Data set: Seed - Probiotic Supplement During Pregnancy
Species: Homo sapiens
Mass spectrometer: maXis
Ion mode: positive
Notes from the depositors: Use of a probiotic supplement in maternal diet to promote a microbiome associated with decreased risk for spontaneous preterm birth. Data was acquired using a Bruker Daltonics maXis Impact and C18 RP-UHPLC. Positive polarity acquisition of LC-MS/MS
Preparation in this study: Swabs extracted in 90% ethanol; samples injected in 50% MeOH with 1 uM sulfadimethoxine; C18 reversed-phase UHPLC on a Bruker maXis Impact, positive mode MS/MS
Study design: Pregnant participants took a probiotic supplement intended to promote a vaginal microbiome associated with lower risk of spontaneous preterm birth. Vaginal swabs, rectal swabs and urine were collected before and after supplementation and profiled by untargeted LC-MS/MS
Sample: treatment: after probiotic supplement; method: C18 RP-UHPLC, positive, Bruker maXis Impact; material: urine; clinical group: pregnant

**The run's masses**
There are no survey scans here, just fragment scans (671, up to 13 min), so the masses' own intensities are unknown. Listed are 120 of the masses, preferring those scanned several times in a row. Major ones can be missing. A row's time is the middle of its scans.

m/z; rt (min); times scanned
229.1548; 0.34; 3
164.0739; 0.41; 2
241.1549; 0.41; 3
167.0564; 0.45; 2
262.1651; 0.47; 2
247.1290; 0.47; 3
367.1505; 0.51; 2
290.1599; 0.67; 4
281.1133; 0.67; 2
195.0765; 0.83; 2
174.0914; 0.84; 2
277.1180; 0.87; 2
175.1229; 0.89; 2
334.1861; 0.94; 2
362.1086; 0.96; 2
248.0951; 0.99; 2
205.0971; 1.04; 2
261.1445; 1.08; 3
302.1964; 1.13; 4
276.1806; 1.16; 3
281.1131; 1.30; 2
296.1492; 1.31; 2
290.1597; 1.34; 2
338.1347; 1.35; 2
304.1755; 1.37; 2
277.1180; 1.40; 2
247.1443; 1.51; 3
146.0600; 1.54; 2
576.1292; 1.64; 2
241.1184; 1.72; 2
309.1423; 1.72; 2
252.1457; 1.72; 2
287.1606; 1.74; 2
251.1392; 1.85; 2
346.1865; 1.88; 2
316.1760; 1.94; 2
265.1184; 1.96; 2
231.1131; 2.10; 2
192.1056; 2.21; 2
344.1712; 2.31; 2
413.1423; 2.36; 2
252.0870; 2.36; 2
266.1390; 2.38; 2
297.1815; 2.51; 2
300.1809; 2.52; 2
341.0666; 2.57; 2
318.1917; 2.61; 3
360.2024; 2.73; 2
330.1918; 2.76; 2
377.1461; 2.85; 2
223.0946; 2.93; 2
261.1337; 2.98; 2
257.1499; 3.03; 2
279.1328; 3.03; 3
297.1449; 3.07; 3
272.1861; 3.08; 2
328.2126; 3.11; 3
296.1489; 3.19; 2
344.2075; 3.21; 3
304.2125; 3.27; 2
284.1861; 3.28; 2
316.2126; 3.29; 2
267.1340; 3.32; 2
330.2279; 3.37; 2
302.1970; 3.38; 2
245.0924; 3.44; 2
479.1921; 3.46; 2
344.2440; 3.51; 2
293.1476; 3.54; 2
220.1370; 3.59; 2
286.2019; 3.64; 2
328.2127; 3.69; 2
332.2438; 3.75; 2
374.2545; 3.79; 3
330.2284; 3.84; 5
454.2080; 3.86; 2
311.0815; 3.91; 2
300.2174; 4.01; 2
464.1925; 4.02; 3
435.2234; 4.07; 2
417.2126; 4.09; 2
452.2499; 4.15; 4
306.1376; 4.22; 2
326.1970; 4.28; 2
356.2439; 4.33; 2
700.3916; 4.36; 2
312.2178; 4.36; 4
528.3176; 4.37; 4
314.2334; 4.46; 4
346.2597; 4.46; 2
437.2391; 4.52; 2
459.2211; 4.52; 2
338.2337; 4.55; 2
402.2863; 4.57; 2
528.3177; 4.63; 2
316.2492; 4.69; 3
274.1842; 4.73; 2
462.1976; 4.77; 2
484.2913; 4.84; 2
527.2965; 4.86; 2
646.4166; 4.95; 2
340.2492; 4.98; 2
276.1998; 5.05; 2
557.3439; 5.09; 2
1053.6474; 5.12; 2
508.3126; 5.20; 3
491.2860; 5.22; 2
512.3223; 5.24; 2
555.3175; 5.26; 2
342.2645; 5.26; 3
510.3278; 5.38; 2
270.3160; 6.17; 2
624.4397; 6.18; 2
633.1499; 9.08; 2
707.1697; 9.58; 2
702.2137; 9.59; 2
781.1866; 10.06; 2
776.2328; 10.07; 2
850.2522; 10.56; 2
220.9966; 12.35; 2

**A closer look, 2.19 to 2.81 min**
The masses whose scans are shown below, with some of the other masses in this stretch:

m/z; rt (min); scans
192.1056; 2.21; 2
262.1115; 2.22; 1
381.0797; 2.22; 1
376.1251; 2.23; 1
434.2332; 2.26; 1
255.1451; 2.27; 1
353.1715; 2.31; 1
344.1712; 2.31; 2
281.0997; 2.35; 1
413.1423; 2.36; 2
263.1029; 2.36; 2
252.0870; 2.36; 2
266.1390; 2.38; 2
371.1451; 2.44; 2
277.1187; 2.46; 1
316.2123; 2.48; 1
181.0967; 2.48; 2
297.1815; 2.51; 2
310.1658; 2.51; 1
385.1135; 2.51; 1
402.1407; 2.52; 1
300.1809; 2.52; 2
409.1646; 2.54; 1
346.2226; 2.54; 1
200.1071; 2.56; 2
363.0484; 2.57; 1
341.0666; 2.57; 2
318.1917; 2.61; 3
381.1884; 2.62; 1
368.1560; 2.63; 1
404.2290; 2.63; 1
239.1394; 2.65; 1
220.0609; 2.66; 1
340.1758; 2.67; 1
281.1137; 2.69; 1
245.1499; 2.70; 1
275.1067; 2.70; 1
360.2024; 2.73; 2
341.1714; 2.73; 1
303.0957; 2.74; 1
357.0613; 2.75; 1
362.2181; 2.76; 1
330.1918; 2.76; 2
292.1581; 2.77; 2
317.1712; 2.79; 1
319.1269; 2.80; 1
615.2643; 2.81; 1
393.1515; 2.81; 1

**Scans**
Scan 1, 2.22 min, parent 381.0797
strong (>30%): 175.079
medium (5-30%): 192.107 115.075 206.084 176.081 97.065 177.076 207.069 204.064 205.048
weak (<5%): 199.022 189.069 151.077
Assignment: Composition C15H18NaO10+; not identified further. Another ion of the same compound would help confirm this. Much of the strong signal is not assigned to this ion.

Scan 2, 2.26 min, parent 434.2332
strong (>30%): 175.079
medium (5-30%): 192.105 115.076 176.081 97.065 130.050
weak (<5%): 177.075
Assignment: Fragments with one fitting formula: 130.050 C5H8NO3+, 115.076 C6H11O2+, 97.065 C6H9O+.

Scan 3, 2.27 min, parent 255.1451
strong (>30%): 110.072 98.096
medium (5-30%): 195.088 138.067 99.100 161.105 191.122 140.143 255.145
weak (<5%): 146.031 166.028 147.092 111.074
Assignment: C11H19N4O3+; most likely C11H18N4O3 as [M+H]+. No structure assigned. Estimated probability 0.82.
Peaks:
  98.096 C6H12N+
  110.072 C5H8N3+
  138.067 C6H8N3O+
  140.143 C9H18N+
  147.092 C9H11N2+
  195.088 C8H11N4O2+ loss of C3H8O
  255.145 precursor

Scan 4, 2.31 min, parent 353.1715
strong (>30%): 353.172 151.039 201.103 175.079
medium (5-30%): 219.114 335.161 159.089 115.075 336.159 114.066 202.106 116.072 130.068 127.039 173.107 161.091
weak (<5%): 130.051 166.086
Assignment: C17H25N2O6+; most likely C17H24N2O6 as [M+H]+. No structure assigned. This scan alone may not settle the call. Estimated probability 0.84.
Peaks:
  115.075 C6H11O2+
  127.039 C6H7O3+
  130.051 C5H8NO3+
  151.039 C8H7O3+
  166.086 C9H12NO2+
  173.107 C11H13N2+
  201.103 C12H13N2O+
  219.114 C12H15N2O2+
  335.161 C17H23N2O5+ loss of H2O
  353.172 precursor

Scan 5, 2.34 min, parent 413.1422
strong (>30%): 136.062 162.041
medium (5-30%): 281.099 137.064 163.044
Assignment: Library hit: N6-Threonylcarbamoyladenosine; C15H20N6O8; [M+H]+; n1cn(C2OC(CO)C(O)C2O)c2ncnc(NC(=O)NC(C(=O)O)C(C)O)c12.
Peaks:
  136.062 C5H6N5+ protonated adenine
  162.041 C6H4N5O+
  281.099 C10H13N6O4+

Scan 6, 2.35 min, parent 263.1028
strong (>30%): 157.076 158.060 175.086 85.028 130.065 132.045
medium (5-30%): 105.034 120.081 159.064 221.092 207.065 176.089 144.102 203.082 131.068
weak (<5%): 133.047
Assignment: C13H15N2O4+; most likely C13H14N2O4 as [M+H]+. No structure assigned. Estimated probability 0.95.
Peaks:
  85.028 C4H5O2+
  105.034 C7H5O+
  120.081 C8H10N+
  130.065 C9H8N+
  132.045 C8H6NO+
  157.076 C10H9N2+
  158.060 C10H8NO+
  175.086 C10H11N2O+ loss of C3H4O3
  203.082 C11H11N2O2+ loss of C2H4O2
  207.065 C11H11O4+ loss of C2H4N2
  221.092 C11H13N2O3+ loss of C2H2O

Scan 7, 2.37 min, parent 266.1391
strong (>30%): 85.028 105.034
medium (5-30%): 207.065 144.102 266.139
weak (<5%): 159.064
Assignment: Composition C14H20NO4+; not identified further. Estimated probability 1.00. Likely class: Benzene and substituted derivatives.
Peaks:
  85.028 C4H5O2+
  105.034 C7H5O+
  144.102 C7H14NO2+
  207.065 C11H11O4+ loss of C3H9N
  266.139 precursor

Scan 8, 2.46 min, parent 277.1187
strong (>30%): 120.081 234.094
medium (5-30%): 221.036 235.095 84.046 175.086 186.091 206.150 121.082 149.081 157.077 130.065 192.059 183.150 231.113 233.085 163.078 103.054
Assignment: C14H17N2O4+; most likely C14H16N2O4 as [M+H]+. No structure assigned.

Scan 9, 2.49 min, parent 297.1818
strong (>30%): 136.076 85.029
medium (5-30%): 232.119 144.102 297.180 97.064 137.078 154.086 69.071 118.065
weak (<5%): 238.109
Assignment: Ranked ion formulas (unconfirmed): C15H25N2O4+, score 0.15. Fragments with one fitting formula: 154.086 C8H12NO2+, 144.102 C7H14NO2+, 136.076 C8H10NO+, 118.065 C8H8N+, 85.029 C4H5O2+, 69.071 C5H9+.

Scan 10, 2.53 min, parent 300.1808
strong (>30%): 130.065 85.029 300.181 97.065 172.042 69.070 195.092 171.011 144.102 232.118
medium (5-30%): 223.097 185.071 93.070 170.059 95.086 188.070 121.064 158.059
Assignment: Level 3: CAR 8:2;O | C15H25NO5 | [M+H]+. Only the carbons, unsaturation and extra oxygens of the chain are known.
Peaks:
  69.070 C5H9+
  85.029 C4H5O2+
  93.070 C7H9+
  95.086 C7H11+
  97.065 C6H9O+
  121.064 C8H9O+
  130.065 C9H8N+
  144.102 C7H14NO2+
  223.097 C12H15O4+
  232.118 C10H18NO5+ loss of C5H8
  300.181 precursor

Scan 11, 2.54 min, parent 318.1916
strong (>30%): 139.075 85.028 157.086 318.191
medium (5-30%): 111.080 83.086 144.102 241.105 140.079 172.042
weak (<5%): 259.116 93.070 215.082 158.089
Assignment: Fragments are those of a acylcarnitine. Mass fits CAR 8:1;O2, C15H27NO6, as [M+H]+.
Peaks:
  83.086 C6H11+
  85.028 C4H5O2+
  93.070 C7H9+
  111.080 C7H11O+
  139.075 C8H11O2+
  144.102 C7H14NO2+
  157.086 C8H13O3+
  318.191 precursor

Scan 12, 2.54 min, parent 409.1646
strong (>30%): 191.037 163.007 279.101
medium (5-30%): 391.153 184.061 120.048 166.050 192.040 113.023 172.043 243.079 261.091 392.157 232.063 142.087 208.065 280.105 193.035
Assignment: C16H29N2O8S+; most likely C16H28N2O8S as [M+H]+. No structure assigned. Estimated probability 0.93.
Peaks:
  113.023 C5H5O3+
  120.048 C4H10NOS+
  142.087 C7H12NO2+
  163.007 C5H7O4S+
  166.050 C8H8NO3+
  172.043 C7H10NO2S+
  184.061 C8H10NO4+
  191.037 C7H11O4S+
  193.035 C6H9O7+
  208.065 C7H14NO4S+
  232.063 C9H14NO4S+
  261.091 C10H17N2O4S+
  279.101 C10H19N2O5S+
  391.153 C16H27N2O7S+ loss of H2O

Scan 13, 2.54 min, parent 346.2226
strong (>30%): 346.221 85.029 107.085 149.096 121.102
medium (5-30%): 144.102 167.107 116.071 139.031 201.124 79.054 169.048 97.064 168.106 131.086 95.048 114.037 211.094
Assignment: Lipid: CAR 10:1;O2 (C17H31NO6, [M+H]+).
Peaks:
  79.054 C6H7+
  85.029 C4H5O2+
  95.048 C6H7O+
  107.085 C8H11+
  116.071 C5H10NO2+
  121.102 C9H13+
  131.086 C10H11+
  144.102 C7H14NO2+
  149.096 C10H13O+
  167.107 C10H15O2+
  346.221 precursor

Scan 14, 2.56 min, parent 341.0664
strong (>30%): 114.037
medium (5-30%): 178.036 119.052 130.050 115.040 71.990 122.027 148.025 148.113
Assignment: C11H21N2O4S3+; most likely C11H20N2O4S3 as [M+H]+. No structure assigned. Estimated probability 0.98. Likely class: Carboxylic acids and derivatives.
Peaks:
  71.990 C2H2NS+
  114.037 C5H8NS+
  119.052 C5H11OS+
  122.027 C3H8NO2S+
  130.050 C5H8NO3+
  148.025 C5H10NS2+
  148.113 C10H14N+
  178.036 C6H12NOS2+
Possible structures for C11H20N2O4S3 [M+H]+ (probability):
  Thujan-3-ol, CC(=O)NC(CSC(S)=NCCCC[S+](C)[O-])C(=O)O, p=49%
  not listed, p=51%

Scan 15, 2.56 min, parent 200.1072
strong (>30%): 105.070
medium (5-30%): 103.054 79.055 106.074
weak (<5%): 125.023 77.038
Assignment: Composition C13H14NO+; not identified further. Estimated probability 0.99.
Peaks:
  77.038 C6H5+
  79.055 C6H7+
  103.054 C8H7+ loss of C5H7NO
  105.070 C8H9+ loss of C5H5NO

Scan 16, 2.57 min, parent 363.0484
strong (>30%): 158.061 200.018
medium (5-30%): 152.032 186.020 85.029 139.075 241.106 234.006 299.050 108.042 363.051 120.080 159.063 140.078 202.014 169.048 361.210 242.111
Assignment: Appears at about the same time as scan 14, and together they fit one molecule, C11H20N2O4S3, as [M+H]+ there and [M+Na]+ here. [M+Na]+ of C11H20N2O4S3, probably Thujan-3-ol, CC(=O)NC(CSC(S)=NCCCC[S+](C)[O-])C(=O)O. Estimated probability 0.71.
Peaks:
  85.029 C4H5O2+
  108.042 C4H7NNaO+
  120.080 C8H10N+
  139.075 C8H11O2+
  158.061 C5H13NNaOS+
  169.048 C6H10NaO4+
  186.020 C5H9NNaO3S+
  200.018 C6H11NNaOS2+
  202.014 C5H9NNaO4S+
  299.050 C10H16N2NaO3S2+ loss of CH4OS
  363.051 precursor
Possible structures for C11H20N2O4S3 [M+Na]+ (probability):
  Thujan-3-ol, CC(=O)NC(CSC(S)=NCCCC[S+](C)[O-])C(=O)O, p=71%
  not listed, p=29%

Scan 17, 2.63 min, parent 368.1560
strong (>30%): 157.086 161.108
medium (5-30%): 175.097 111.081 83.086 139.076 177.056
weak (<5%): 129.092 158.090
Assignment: C14H26NO10+; most likely C14H22O10 as [M+NH4]+. No structure assigned. Estimated probability 0.81.
Peaks:
  83.086 C6H11+
  111.081 C7H11O+
  129.092 C7H13O2+
  139.076 C8H11O2+
  157.086 C8H13O3+
  175.097 C8H15O4+

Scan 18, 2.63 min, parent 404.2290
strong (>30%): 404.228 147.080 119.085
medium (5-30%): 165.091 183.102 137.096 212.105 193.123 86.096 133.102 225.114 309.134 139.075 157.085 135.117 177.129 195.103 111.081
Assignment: Fragments with one fitting formula: 165.091 C10H13O2+, 135.117 C10H15+, 133.102 C10H13+, 119.085 C9H11+, 111.081 C7H11O+, 86.096 C5H12N+.

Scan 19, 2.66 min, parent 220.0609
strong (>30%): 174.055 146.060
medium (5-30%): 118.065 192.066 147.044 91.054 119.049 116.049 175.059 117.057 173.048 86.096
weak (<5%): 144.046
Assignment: Composition C11H10NO4+; not identified further. Estimated probability 1.00.
Peaks:
  91.054 C7H7+
  116.049 C8H6N+
  118.065 C8H8N+
  119.049 C8H7O+
  146.060 C9H8NO+ loss of C2H2O3
  147.044 C9H7O2+ loss of C2H3NO2
  174.055 C10H8NO2+ loss of CH2O2
  192.066 C10H10NO3+ loss of CO

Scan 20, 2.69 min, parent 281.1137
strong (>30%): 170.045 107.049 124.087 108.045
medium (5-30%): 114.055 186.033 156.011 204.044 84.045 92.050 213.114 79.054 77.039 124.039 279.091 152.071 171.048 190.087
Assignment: C13H17N2O5+; most likely C13H16N2O5 as [M+H]+. No structure assigned. Estimated probability 0.92.
Peaks:
  77.039 C6H5+
  79.054 C6H7+
  84.045 C4H6NO+
  92.050 C6H6N+
  107.049 C7H7O+
  108.045 C6H6NO+
  114.055 C5H8NO2+
  124.039 C6H6NO2+
  152.071 C8H10NO2+
  170.045 C7H8NO4+
  190.087 C11H12NO2+ loss of C2H5NO3
Possible structures for C13H16N2O5 [M+H]+ (probability):
  5-amino-5-oxo-2-[(2-phenoxyacetyl)amino]pentanoic acid, NC(=O)CCC(NC(=O)COc1ccccc1)C(=O)O (in silico), p=22%
  not listed, p=78%

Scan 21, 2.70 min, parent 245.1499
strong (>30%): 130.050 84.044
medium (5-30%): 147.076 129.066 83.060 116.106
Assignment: Level 2: C11H20N2O4 | [M+H]+ | CCCCCC(=O)NC(CCC(N)=O)C(=O)O.
Peaks:
  83.060 C4H7N2+
  84.044 C4H6NO+
  116.106 C6H14NO+
  129.066 C5H9N2O2+
  130.050 C5H8NO3+
  147.076 C5H11N2O3+ loss of C6H10O

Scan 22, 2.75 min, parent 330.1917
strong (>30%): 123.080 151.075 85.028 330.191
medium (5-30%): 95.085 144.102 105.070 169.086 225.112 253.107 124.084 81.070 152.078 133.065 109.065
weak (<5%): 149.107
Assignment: [M+H]+ of CAR 9:2;O2, C16H27NO6 (rule-based lipid annotation).
Peaks:
  81.070 C6H9+
  85.028 C4H5O2+
  95.085 C7H11+
  105.070 C8H9+
  109.065 C7H9O+
  123.080 C8H11O+
  133.065 C9H9O+
  144.102 C7H14NO2+
  151.075 C9H11O2+
  169.086 C9H13O3+
  225.112 C12H17O4+
  253.107 C13H17O5+
  330.191 precursor

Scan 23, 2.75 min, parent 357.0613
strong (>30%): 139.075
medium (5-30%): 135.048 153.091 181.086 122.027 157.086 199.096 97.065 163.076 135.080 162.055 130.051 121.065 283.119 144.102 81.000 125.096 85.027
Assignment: Fragments with one fitting formula: 125.096 C8H13O+, 121.065 C8H9O+, 97.065 C6H9O+.

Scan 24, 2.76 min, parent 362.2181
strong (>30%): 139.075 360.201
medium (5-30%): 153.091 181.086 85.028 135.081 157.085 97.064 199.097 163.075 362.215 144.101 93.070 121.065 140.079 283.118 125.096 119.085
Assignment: Ion formula probably C17H32NO7+. Estimated probability 0.58.
Peaks:
  85.028 C4H5O2+
  93.070 C7H9+
  97.064 C6H9O+
  119.085 C9H11+
  121.065 C8H9O+
  125.096 C8H13O+
  135.081 C9H11O+
  139.075 C8H11O2+
  153.091 C9H13O2+
  157.085 C8H13O3+
  163.075 C10H11O2+
  181.086 C10H13O3+
  199.097 C10H15O4+
  362.215 precursor
Possible structures for C17H28O7 [M+NH4]+ (probability):
  Ficiolide I, COC(=O)C=CC(O)CCC(C)OC(=O)C=CC(O)CCC(C)O, p=31%
  not listed, p=69%

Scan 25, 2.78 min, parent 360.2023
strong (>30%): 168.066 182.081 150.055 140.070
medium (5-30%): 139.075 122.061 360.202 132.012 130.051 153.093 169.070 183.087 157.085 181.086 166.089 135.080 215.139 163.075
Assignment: C17H30NO7+; most likely C17H29NO7 as [M+H]+. No structure assigned. This scan alone may not settle the call. Estimated probability 0.71.
Peaks:
  122.061 C7H8NO+
  130.051 C5H8NO3+
  135.080 C9H11O+
  139.075 C8H11O2+
  140.070 C7H10NO2+
  150.055 C8H8NO2+
  157.085 C8H13O3+
  163.075 C10H11O2+
  168.066 C8H10NO3+
  181.086 C10H13O3+
  182.081 C9H12NO3+
  360.202 precursor

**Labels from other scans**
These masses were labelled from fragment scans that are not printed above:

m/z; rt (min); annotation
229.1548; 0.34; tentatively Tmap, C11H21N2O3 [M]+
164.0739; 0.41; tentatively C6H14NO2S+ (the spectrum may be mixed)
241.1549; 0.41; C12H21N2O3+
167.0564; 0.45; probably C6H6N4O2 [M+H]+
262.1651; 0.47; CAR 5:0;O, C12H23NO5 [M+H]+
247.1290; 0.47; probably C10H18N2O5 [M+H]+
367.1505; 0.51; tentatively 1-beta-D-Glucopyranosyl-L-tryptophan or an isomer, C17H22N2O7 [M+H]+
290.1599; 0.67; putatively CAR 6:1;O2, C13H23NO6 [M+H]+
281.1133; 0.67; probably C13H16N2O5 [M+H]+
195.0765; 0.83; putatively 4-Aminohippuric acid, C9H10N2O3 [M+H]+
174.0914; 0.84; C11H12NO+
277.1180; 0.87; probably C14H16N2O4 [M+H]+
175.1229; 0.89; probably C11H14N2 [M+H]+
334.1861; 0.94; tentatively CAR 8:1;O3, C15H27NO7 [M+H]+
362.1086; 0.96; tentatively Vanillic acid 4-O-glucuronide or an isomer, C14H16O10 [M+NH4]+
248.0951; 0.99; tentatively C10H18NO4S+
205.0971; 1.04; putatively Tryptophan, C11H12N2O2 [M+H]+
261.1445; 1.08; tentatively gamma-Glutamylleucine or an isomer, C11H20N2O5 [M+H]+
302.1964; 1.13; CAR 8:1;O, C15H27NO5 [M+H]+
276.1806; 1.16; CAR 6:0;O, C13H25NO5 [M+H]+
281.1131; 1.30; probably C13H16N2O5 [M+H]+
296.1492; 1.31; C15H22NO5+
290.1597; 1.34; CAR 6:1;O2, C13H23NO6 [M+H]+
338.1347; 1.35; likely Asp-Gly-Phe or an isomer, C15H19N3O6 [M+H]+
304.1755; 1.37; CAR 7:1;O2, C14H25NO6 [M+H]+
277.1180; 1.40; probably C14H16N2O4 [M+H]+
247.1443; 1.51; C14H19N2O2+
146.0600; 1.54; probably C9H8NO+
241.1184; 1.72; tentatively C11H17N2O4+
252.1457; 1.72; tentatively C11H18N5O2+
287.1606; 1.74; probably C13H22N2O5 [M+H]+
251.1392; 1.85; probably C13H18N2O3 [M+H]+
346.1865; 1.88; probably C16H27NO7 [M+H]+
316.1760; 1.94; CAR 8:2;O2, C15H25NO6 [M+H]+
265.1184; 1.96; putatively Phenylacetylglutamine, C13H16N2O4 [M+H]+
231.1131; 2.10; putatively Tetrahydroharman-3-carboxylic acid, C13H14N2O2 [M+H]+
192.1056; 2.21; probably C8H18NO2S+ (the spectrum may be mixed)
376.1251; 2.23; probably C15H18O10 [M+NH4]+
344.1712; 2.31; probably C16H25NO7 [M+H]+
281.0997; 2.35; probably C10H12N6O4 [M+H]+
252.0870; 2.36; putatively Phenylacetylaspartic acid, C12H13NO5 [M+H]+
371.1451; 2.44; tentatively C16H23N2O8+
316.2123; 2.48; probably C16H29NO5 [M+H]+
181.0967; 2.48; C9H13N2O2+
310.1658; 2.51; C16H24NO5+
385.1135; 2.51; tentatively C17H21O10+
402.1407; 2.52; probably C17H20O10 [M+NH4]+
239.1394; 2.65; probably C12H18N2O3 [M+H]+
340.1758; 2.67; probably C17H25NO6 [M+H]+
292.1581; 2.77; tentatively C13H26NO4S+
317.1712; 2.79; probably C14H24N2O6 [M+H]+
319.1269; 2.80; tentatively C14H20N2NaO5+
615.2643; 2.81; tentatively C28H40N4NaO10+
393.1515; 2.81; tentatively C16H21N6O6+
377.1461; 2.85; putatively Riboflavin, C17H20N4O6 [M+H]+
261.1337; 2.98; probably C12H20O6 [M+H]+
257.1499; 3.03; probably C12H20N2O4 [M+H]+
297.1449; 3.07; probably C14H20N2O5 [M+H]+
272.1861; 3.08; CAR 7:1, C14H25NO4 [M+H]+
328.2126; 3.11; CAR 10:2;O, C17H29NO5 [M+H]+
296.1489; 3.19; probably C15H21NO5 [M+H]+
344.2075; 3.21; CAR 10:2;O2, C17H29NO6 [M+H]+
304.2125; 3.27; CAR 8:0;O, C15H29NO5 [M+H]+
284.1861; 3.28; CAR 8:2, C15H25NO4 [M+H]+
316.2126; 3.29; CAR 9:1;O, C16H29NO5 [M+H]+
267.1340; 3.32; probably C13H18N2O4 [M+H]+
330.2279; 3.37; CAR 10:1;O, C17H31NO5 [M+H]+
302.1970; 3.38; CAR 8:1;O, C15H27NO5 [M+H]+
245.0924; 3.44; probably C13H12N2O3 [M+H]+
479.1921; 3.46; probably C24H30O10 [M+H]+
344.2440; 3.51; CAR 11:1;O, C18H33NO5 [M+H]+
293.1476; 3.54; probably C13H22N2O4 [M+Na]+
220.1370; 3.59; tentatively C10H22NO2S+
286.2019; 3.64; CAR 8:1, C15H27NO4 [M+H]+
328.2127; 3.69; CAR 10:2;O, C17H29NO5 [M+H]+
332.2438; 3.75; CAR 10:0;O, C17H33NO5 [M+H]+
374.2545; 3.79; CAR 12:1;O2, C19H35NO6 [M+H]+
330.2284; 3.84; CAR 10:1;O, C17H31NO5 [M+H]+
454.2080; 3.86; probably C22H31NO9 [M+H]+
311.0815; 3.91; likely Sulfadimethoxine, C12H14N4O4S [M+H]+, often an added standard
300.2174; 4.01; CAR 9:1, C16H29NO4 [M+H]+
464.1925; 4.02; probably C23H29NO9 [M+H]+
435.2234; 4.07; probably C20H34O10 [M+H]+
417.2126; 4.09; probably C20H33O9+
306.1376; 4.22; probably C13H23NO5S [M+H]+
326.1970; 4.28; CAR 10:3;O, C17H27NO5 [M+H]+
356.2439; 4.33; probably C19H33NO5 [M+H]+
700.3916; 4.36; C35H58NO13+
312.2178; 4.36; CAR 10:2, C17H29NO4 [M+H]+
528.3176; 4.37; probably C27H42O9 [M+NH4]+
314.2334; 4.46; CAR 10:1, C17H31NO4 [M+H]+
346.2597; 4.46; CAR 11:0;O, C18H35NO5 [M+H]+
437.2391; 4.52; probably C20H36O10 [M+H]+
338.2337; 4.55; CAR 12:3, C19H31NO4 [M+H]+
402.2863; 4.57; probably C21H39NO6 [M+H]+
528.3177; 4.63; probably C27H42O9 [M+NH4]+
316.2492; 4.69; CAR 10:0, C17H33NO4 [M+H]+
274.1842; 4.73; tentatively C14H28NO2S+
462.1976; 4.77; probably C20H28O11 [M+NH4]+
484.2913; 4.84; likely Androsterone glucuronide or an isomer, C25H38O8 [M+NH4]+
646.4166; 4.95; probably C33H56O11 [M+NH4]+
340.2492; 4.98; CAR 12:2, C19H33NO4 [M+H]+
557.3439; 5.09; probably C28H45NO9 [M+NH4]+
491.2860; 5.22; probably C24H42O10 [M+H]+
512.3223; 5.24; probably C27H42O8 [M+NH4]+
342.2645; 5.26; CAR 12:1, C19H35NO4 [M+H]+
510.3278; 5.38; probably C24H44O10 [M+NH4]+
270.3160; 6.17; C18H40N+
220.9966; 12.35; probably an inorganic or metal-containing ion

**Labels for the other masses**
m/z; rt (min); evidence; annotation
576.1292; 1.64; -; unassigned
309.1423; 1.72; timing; probably [M+Na]+ of the molecule that gives 287.1606 (C13H22N2O5)
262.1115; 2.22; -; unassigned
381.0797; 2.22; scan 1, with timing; probably [M+Na]+ of the molecule that gives 376.1251 (C15H18O10)
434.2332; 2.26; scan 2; unassigned
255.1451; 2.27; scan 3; probably C11H18N4O3 [M+H]+
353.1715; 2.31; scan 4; probably C17H24N2O6 [M+H]+
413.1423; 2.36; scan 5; putatively N6-Threonylcarbamoyladenosine, C15H20N6O8 [M+H]+
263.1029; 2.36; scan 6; probably C13H14N2O4 [M+H]+
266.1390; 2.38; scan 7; C14H20NO4+
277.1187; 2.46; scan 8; probably C14H16N2O4 [M+H]+
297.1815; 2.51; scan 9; unassigned
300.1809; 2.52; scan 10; CAR 8:2;O, C15H25NO5 [M+H]+
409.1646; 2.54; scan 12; probably C16H28N2O8S [M+H]+
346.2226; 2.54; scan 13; CAR 10:1;O2, C17H31NO6 [M+H]+
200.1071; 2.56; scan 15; C13H14NO+
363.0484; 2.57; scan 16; likely Thujan-3-ol, C11H20N2O4S3 [M+Na]+
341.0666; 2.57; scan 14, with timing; probably [M+H]+ of the molecule that gives 363.0484 (likely Thujan-3-ol)
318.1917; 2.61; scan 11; CAR 8:1;O2, C15H27NO6 [M+H]+
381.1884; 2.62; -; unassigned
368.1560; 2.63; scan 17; probably C14H22O10 [M+NH4]+
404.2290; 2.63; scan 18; unassigned
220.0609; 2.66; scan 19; C11H10NO4+
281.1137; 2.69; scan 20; probably C13H16N2O5 [M+H]+
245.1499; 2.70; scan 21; putatively CCCCCC(=O)NC(CCC(N)=O)C(=O)O, C11H20N2O4 [M+H]+
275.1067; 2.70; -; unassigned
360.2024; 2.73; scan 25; probably C17H29NO7 [M+H]+
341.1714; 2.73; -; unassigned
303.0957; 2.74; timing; probably [M+Na]+ of the molecule that gives 281.1137 (C13H16N2O5)
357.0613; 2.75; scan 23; unassigned
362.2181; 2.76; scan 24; tentatively C17H32NO7+
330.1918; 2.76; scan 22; CAR 9:2;O2, C16H27NO6 [M+H]+
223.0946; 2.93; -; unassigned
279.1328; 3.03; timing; probably [M+Na]+ of the molecule that gives 257.1499 (C12H20N2O4)
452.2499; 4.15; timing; probably [M+NH4]+ of the molecule that gives 435.2234 (C20H34O10)
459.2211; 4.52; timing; probably [M+Na]+ of the molecule that gives 437.2391 (C20H36O10)
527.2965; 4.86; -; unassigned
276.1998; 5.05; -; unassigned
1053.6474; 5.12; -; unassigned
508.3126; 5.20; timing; probably [M+NH4]+ of the molecule that gives 491.2860 (C24H42O10)
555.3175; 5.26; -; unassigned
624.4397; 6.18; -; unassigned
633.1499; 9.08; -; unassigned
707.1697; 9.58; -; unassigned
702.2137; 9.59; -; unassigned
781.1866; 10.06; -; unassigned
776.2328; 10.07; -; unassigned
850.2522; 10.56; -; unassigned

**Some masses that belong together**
- At 1.74 min, 2 masses probably come from one molecule, C13H22N2O5: 287.1606 [M+H]+ and 309.1423 [M+Na]+.
- At 2.23 min, 2 masses probably come from one molecule, C15H18O10: 376.1251 [M+NH4]+ and 381.0797 [M+Na]+.
- At 2.57 min, 2 masses probably come from one molecule, likely Thujan-3-ol (C11H20N2O4S3): 363.0484 [M+Na]+ and 341.0666 [M+H]+.
- At 2.69 min, 2 masses probably come from one molecule, C13H16N2O5: 281.1137 [M+H]+ and 303.0957 [M+Na]+.
- At 3.03 min, 2 masses probably come from one molecule, C12H20N2O4: 257.1499 [M+H]+ and 279.1328 [M+Na]+.
- At 4.07 min, 2 masses probably come from one molecule, C20H34O10: 435.2234 [M+H]+ and 452.2499 [M+NH4]+.
- At 4.52 min, 2 masses probably come from one molecule, C20H36O10: 437.2391 [M+H]+ and 459.2211 [M+Na]+.
- At 5.22 min, 2 masses probably come from one molecule, C24H42O10: 491.2860 [M+H]+ and 508.3126 [M+NH4]+.